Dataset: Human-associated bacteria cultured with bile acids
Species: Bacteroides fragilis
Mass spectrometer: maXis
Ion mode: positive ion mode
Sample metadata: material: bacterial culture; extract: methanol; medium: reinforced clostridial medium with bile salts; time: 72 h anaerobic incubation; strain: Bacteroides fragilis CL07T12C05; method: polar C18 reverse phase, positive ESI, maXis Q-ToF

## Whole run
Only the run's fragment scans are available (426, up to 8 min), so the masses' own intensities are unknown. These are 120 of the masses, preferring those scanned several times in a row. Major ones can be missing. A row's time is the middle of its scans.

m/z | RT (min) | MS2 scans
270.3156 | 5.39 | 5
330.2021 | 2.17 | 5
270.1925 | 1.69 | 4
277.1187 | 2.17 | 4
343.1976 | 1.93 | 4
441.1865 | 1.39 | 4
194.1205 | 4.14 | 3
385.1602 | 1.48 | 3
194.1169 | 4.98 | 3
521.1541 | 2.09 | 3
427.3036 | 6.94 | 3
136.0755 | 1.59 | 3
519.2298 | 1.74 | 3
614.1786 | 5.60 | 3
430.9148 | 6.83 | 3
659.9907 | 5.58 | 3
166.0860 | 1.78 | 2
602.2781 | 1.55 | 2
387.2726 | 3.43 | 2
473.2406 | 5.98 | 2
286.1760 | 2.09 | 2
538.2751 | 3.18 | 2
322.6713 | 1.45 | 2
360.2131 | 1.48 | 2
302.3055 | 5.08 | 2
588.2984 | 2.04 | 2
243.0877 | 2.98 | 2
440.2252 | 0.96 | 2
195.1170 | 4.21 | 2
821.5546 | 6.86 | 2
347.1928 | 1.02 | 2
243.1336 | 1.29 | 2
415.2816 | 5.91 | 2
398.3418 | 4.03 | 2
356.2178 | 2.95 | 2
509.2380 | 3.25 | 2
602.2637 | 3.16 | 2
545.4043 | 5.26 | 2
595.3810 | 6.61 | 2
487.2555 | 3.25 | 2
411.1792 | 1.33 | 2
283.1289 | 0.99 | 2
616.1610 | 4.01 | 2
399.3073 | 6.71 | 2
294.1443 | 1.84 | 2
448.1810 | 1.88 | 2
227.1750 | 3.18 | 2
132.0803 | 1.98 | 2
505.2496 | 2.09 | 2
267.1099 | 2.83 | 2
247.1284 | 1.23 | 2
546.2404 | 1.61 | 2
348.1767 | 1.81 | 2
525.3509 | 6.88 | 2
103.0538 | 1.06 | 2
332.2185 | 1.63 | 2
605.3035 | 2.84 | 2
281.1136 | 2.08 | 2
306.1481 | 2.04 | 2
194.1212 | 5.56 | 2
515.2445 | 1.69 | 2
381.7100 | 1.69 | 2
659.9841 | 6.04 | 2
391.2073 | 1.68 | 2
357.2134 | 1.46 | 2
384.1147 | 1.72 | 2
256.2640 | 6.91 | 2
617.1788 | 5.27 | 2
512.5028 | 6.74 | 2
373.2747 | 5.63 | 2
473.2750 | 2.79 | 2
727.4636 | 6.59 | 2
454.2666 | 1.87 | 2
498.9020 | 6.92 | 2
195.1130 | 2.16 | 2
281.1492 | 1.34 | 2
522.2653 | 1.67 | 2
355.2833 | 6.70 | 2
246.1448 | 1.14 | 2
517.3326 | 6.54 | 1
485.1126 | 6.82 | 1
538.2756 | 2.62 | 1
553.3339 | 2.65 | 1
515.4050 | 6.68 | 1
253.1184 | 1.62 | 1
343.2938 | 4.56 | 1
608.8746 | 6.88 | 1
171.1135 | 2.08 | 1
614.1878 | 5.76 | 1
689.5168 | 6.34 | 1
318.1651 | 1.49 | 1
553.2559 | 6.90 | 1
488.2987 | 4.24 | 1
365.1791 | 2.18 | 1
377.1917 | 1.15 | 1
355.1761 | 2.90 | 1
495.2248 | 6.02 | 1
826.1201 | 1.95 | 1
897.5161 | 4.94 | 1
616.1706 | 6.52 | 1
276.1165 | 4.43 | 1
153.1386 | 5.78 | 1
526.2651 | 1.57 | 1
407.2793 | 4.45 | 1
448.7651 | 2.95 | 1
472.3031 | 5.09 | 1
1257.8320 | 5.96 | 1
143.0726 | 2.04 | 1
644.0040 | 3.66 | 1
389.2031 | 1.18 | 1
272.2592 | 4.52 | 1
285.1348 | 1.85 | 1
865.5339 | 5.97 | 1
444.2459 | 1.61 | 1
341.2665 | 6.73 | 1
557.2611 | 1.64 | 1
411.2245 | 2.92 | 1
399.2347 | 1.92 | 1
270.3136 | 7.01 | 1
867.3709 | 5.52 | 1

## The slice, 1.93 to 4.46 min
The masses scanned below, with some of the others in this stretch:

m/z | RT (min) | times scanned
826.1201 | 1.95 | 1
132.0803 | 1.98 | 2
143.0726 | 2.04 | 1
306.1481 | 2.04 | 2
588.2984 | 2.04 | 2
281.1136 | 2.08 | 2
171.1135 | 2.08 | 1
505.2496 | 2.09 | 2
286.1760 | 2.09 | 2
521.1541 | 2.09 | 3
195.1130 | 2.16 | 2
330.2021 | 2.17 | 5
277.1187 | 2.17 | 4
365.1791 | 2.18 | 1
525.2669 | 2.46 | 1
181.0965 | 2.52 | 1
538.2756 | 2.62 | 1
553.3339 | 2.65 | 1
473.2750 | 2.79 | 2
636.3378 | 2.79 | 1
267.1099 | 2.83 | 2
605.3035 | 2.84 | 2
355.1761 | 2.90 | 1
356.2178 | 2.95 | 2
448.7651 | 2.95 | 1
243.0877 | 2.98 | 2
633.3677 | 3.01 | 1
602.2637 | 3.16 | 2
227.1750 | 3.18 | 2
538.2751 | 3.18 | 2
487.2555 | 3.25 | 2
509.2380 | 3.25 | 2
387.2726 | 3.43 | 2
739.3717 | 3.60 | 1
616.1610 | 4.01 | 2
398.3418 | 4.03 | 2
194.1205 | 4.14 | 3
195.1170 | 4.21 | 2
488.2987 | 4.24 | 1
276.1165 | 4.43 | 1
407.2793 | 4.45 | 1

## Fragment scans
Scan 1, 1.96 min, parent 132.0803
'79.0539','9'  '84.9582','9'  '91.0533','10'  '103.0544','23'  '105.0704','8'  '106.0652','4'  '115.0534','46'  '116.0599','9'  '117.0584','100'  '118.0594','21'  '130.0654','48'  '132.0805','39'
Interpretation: Composition C9H10N+; not identified further. Possibly formed in the source.

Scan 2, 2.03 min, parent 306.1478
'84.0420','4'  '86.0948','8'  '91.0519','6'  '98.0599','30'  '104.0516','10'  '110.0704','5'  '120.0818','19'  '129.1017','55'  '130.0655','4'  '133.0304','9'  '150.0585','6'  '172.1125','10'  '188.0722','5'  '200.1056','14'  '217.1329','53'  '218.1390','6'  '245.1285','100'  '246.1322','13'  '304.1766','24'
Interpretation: Tentative composition C12H24N3O4S+. This scan alone may not settle the call.

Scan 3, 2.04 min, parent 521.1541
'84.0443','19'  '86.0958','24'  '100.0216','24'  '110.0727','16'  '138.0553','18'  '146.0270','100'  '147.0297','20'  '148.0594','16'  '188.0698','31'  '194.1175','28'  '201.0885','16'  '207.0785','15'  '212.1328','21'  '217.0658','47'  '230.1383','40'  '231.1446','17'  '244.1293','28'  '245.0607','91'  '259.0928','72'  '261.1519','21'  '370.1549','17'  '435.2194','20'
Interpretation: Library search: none. Formula: undetermined. By mass alone: 138.0553 C7H8NO2+, 86.0958 C5H12N+, 84.0443 C4H6NO+. Commonly read as 86.0958 (leucine or isoleucine immonium), 84.0443 (glutamate or glutamine fragment), though other structures fit.

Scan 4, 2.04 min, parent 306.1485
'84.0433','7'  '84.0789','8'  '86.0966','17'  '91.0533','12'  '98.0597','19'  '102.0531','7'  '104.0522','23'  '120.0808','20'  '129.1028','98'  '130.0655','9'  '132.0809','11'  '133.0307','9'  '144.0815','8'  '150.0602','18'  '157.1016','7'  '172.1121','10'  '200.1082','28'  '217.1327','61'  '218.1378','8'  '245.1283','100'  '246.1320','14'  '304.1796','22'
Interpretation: Tentative composition C12H24N3O4S+. This scan alone may not settle the call.

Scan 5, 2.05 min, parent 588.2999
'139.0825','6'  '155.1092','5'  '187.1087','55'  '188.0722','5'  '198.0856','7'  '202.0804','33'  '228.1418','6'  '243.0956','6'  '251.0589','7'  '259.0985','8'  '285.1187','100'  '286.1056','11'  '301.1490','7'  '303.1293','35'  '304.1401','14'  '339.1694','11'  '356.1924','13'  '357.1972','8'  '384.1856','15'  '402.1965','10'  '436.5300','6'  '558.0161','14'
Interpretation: Tentative composition C24H42N7O10+. This scan alone may not settle the call. Estimated probability 0.67.
Assigned peaks: 187.1087 C11H13N3+•; 198.0856 C8H12N3O3+; 285.1187 C11H17N4O5+; 286.1056 C16H16NO4+; 304.1401 C14H18N5O3+; 356.1924 C15H26N5O5+; 357.1972 C12H29N4O8+; 402.1965 C16H28N5O7+

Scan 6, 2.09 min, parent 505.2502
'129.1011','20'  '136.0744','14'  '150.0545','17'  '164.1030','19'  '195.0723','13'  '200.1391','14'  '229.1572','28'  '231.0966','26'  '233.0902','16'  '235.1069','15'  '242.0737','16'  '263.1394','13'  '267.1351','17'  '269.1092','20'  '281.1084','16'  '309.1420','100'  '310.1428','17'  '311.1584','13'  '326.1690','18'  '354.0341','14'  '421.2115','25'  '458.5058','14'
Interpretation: Tentative composition C21H37N4O10+. This scan alone may not settle the call. Estimated probability 0.63.
Assigned peaks: 129.1011 C6H13N2O+; 136.0744 C8H10NO+; 150.0545 C8H8NO2+; 164.1030 C5H14N3O3+; 195.0723 C4H11N4O5+; 200.1391 C9H18N3O2+; 229.1572 C16H21O+; 231.0966 C9H15N2O5+; 233.0902 C12H13N2O3+; 235.1069 C12H15N2O3+; 263.1394 C14H19N2O3+; 267.1351 C16H17N3O+•; 269.1092 C7H17N4O7+; 281.1084 C8H17N4O7+; 309.1420 C15H21N2O5+; 311.1584 C15H23N2O5+; 326.1690 C15H24N3O5+

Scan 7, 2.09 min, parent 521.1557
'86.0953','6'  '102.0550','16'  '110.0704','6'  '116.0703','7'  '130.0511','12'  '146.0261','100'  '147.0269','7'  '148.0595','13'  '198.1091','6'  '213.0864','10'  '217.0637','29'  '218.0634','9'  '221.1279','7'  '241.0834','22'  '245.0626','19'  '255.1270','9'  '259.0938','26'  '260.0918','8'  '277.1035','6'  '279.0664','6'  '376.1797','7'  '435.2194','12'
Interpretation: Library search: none. Formula: undetermined. By mass alone: 116.0703 C5H10NO2+, 110.0704 C5H8N3+, 102.0550 C4H8NO2+, 86.0953 C5H12N+.

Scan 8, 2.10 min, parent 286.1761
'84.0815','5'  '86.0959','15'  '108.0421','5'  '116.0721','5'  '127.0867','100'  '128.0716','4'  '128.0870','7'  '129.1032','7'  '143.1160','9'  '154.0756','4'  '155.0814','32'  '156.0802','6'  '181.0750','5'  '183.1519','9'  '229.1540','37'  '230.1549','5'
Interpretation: Likely formula C13H23N3O4 ([M+H]+, ion C13H24N3O4+). This scan alone may not settle the call. Estimated probability 0.84.
Assigned peaks: 84.0815 C5H10N+; 86.0959 C5H12N+; 127.0867 C6H11N2O+; 155.0814 C7H11N2O2+; 156.0802 C11H10N+; 229.1540 C11H21N2O3+ loss of C2H3NO
Ranked candidates for C13H23N3O4 [M+H]+: Gly-Pro-Ile, CCC(C)C(NC(=O)C1CCCN1C(=O)CN)C(=O)O, p=0.11; Gly-Pro-Leu, CC(C)CC(NC(=O)C1CCCN1C(=O)CN)C(=O)O, p=0.07; other, p=0.82

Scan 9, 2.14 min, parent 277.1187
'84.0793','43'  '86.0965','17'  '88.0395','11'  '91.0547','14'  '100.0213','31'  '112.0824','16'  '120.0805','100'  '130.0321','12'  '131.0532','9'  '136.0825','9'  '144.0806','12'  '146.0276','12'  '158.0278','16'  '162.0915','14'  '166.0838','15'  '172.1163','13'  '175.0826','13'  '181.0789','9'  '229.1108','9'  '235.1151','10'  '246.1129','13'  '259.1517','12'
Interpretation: Likely formula C14H16N2O4 ([M+H]+, ion C14H17N2O4+).

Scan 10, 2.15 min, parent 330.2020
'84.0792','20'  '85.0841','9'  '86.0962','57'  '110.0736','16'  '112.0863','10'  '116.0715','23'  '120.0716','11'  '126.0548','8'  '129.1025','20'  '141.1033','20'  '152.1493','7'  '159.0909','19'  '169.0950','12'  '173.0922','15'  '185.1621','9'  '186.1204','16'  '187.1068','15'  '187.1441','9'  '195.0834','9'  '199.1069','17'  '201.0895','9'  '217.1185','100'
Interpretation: Tentative composition C15H28N3O5+. Estimated probability 0.57.
Assigned peaks: 86.0962 C5H12N+; 112.0863 C5H10N3+; 126.0548 C6H8NO2+; 129.1025 C6H13N2O+; 159.0909 C10H11N2+; 173.0922 C7H13N2O3+; 187.1068 C8H15N2O3+; 187.1441 C9H19N2O2+; 199.1069 C9H15N2O3+; 201.0895 C13H13O2+; 217.1185 C9H17N2O4+
Ranked candidates for C15H27N3O5 [M+H]+: Leu-Thr-Pro, CC(C)CC(N)C(=O)NC(C(=O)N1CCCC1C(=O)O)C(C)O, p=0.08; Ile-Thr-Pro, CCC(C)C(N)C(=O)NC(C(=O)N1CCCC1C(=O)O)C(C)O, p=0.07; Ile-Pro-Thr, CCC(C)C(N)C(=O)N1CCCC1C(=O)NC(C(=O)O)C(C)O, p=0.07; Leu-Pro-Thr, CC(C)CC(N)C(=O)N1CCCC1C(=O)NC(C(=O)O)C(C)O, p=0.06; other, p=0.72

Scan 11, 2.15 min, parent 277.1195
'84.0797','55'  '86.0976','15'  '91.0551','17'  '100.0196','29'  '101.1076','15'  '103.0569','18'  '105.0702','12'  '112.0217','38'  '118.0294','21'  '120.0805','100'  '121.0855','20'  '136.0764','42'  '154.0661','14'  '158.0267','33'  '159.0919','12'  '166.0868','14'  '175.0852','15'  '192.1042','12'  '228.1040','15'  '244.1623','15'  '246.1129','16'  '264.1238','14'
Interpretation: Tentative composition C14H17N2O4+. This scan alone may not settle the call.

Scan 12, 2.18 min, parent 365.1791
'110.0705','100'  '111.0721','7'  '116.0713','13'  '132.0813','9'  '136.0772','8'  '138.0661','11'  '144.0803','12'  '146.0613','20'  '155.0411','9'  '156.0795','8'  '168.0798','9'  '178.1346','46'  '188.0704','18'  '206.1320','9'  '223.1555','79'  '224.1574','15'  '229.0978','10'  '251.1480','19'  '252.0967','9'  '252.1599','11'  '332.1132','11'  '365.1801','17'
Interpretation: Tentative composition C15H26N4NaO5+. Another ion of the same compound would help confirm this. Estimated probability 0.72.
Assigned peaks: 110.0705 C5H8N3+; 132.0813 C9H10N+; 138.0661 C6H8N3O+; 144.0803 C10H10N+; 156.0795 C11H10N+; 168.0798 C12H10N+; 178.1346 C12H18O+•; 188.0704 C11H10NO2+; 223.1555 C11H19N4O+; 252.0967 C11H14N3O4+; 252.1599 C14H22NO3+; 365.1801 precursor

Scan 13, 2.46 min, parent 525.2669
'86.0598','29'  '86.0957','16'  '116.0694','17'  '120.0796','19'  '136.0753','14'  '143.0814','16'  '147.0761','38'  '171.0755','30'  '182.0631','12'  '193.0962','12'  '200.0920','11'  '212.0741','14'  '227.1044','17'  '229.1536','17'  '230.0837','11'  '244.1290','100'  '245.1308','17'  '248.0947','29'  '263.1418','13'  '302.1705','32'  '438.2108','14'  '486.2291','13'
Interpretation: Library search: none. Formula: undetermined. By mass alone: 171.0755 C7H11N2O3+, 120.0796 C8H10N+, 116.0694 C5H10NO2+, 86.0957 C5H12N+, 86.0598 C4H8NO+. Commonly read as 120.0796 (phenylalanine immonium), 86.0957 (leucine or isoleucine immonium), though other structures fit.

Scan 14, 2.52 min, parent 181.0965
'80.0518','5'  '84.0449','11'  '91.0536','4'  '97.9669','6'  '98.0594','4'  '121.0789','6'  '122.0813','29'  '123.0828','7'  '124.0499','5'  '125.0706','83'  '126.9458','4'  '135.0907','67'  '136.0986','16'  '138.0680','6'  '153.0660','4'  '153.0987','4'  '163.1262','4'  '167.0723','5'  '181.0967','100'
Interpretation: Composition C9H13N2O2+; not identified further. This scan alone may not settle the call. Estimated probability 0.96.
Assigned peaks: 84.0449 C4H6NO+ loss of C5H7NO; 91.0536 C7H7+ loss of C2H6N2O2; 98.0594 C5H8NO+ loss of C4H5NO; 125.0706 C6H9N2O+ loss of C3H4O; 135.0907 C8H11N2+ loss of CH2O2; 136.0986 C8H12N2+•; 153.0660 C7H9N2O2+ loss of C2H4; 181.0967 precursor

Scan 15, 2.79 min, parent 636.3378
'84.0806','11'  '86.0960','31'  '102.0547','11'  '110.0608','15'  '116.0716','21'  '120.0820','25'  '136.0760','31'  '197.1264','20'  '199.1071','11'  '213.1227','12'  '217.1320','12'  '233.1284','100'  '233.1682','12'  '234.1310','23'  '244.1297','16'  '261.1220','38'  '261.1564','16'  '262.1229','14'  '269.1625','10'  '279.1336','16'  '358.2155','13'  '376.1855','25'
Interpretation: Likely formula C34H45N5O7 ([M+H]+, ion C34H46N5O7+). This scan alone may not settle the call. Estimated probability 0.91.
Assigned peaks: 84.0806 C5H10N+; 86.0960 C5H12N+; 102.0547 C4H8NO2+; 136.0760 C8H10NO+; 197.1264 C8H15N5O+•; 199.1071 C9H15N2O3+; 213.1227 C10H17N2O3+; 217.1320 C13H17N2O+; 233.1284 C13H17N2O2+; 261.1220 C14H17N2O3+; 279.1336 C14H19N2O4+; 358.2155 C25H28NO+; 376.1855 C19H26N3O5+

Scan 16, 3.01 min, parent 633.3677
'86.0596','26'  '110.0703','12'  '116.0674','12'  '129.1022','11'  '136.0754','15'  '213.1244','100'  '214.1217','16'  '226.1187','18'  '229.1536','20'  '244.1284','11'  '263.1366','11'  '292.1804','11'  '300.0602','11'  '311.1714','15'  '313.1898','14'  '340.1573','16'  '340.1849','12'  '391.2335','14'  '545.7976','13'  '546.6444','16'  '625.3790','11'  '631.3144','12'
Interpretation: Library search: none. Formula: undetermined. By mass alone: 136.0754 C8H10NO+, 129.1022 C6H13N2O+, 110.0703 C5H8N3+, 86.0596 C4H8NO+.

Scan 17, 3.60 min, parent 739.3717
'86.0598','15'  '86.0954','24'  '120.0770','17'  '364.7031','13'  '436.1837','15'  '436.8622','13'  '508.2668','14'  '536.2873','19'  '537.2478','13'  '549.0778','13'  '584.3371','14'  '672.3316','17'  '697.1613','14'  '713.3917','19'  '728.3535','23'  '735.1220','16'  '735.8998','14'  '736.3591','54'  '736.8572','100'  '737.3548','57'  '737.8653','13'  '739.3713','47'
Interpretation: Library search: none. Formula: undetermined. Mass differences fit C8H13NO5 to 536.2873. By mass alone: 86.0954 C5H12N+, 86.0598 C4H8NO+. Commonly read as 86.0954 (leucine or isoleucine immonium), though other structures fit.

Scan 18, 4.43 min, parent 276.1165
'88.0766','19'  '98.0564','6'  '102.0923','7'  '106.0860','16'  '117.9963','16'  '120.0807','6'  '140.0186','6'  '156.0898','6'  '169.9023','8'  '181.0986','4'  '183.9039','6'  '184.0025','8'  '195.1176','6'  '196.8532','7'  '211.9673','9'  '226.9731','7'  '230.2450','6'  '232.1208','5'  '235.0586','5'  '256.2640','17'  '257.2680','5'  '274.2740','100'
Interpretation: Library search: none. Formula: undetermined. By mass alone: 120.0807 C8H10N+, 106.0860 C4H12NO2+.

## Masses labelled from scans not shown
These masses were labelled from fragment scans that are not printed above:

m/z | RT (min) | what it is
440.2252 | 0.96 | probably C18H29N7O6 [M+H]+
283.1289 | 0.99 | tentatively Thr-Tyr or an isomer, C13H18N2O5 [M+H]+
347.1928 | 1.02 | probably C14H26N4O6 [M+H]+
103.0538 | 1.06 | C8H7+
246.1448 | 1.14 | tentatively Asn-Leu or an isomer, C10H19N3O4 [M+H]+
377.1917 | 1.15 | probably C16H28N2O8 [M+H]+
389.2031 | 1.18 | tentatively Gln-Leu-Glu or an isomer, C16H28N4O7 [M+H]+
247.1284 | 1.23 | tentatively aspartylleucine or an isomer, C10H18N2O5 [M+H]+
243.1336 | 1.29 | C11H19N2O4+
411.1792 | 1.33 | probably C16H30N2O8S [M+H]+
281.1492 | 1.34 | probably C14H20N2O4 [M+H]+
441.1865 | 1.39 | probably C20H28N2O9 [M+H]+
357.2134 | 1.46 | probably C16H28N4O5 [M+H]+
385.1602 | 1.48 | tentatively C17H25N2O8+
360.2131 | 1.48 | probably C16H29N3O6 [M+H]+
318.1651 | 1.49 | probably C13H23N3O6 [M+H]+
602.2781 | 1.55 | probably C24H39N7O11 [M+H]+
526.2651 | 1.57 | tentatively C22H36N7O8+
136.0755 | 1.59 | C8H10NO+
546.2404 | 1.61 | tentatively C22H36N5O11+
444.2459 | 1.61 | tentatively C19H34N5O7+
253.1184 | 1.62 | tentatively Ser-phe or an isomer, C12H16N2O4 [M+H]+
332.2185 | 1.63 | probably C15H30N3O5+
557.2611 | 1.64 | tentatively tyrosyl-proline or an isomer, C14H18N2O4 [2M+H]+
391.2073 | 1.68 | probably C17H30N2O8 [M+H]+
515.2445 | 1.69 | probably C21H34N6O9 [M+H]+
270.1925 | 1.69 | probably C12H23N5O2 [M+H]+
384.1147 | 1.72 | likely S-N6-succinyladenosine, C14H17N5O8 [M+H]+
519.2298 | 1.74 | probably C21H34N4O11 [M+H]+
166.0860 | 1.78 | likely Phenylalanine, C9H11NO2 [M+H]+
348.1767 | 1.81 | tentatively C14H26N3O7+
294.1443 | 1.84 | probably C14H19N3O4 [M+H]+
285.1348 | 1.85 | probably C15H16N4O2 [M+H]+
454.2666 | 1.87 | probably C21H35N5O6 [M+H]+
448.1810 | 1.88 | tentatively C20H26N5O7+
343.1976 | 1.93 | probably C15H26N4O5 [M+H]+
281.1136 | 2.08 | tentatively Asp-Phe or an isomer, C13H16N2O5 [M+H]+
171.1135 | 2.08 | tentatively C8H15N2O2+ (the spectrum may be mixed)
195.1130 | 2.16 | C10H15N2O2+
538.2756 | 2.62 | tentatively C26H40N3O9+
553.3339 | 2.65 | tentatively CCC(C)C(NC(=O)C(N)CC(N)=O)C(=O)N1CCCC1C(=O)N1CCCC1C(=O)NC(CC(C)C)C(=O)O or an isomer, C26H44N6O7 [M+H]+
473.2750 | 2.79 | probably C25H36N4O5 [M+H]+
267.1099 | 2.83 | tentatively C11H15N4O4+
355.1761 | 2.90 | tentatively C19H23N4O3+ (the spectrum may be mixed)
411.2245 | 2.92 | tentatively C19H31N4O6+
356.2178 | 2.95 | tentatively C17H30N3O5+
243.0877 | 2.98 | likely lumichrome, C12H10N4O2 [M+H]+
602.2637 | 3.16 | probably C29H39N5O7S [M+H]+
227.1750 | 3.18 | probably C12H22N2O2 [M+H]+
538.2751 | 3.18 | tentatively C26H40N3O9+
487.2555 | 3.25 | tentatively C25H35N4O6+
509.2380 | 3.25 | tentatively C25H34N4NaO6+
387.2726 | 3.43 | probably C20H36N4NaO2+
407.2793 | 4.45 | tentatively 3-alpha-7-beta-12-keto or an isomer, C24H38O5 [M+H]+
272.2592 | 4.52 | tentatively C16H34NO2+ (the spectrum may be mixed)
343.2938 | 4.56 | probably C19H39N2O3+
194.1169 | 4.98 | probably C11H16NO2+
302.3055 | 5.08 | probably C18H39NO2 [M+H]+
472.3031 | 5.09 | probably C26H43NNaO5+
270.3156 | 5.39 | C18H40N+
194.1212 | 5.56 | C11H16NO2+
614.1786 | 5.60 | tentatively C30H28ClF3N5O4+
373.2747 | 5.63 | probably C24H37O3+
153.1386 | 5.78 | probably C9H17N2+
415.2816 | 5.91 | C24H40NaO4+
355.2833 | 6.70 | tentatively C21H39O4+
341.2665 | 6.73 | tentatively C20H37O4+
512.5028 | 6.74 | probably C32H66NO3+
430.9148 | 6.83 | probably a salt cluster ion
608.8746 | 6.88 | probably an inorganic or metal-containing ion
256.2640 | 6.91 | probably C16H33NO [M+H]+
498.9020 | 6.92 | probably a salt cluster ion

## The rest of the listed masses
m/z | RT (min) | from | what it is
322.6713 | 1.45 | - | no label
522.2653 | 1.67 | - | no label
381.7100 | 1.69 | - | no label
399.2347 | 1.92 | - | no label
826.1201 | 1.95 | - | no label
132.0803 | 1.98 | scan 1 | probably C9H10N+
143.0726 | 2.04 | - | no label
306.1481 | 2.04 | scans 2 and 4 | tentatively C12H24N3O4S+
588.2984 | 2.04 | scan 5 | tentatively C24H42N7O10+
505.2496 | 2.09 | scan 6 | tentatively C21H37N4O10+
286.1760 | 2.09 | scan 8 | probably C13H23N3O4 [M+H]+
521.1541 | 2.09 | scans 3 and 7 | no label
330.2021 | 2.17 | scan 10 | tentatively C15H28N3O5+
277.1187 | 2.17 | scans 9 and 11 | probably C14H16N2O4 [M+H]+
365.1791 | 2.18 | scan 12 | tentatively C15H26N4NaO5+
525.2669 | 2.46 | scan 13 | no label
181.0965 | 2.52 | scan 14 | probably C9H13N2O2+
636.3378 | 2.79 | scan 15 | probably C34H45N5O7 [M+H]+
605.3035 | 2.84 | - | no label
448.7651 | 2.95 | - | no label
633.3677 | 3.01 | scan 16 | no label
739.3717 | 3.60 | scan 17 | no label
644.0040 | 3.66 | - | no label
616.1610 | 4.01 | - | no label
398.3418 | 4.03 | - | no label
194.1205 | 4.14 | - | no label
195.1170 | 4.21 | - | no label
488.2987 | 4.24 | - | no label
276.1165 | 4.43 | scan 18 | no label
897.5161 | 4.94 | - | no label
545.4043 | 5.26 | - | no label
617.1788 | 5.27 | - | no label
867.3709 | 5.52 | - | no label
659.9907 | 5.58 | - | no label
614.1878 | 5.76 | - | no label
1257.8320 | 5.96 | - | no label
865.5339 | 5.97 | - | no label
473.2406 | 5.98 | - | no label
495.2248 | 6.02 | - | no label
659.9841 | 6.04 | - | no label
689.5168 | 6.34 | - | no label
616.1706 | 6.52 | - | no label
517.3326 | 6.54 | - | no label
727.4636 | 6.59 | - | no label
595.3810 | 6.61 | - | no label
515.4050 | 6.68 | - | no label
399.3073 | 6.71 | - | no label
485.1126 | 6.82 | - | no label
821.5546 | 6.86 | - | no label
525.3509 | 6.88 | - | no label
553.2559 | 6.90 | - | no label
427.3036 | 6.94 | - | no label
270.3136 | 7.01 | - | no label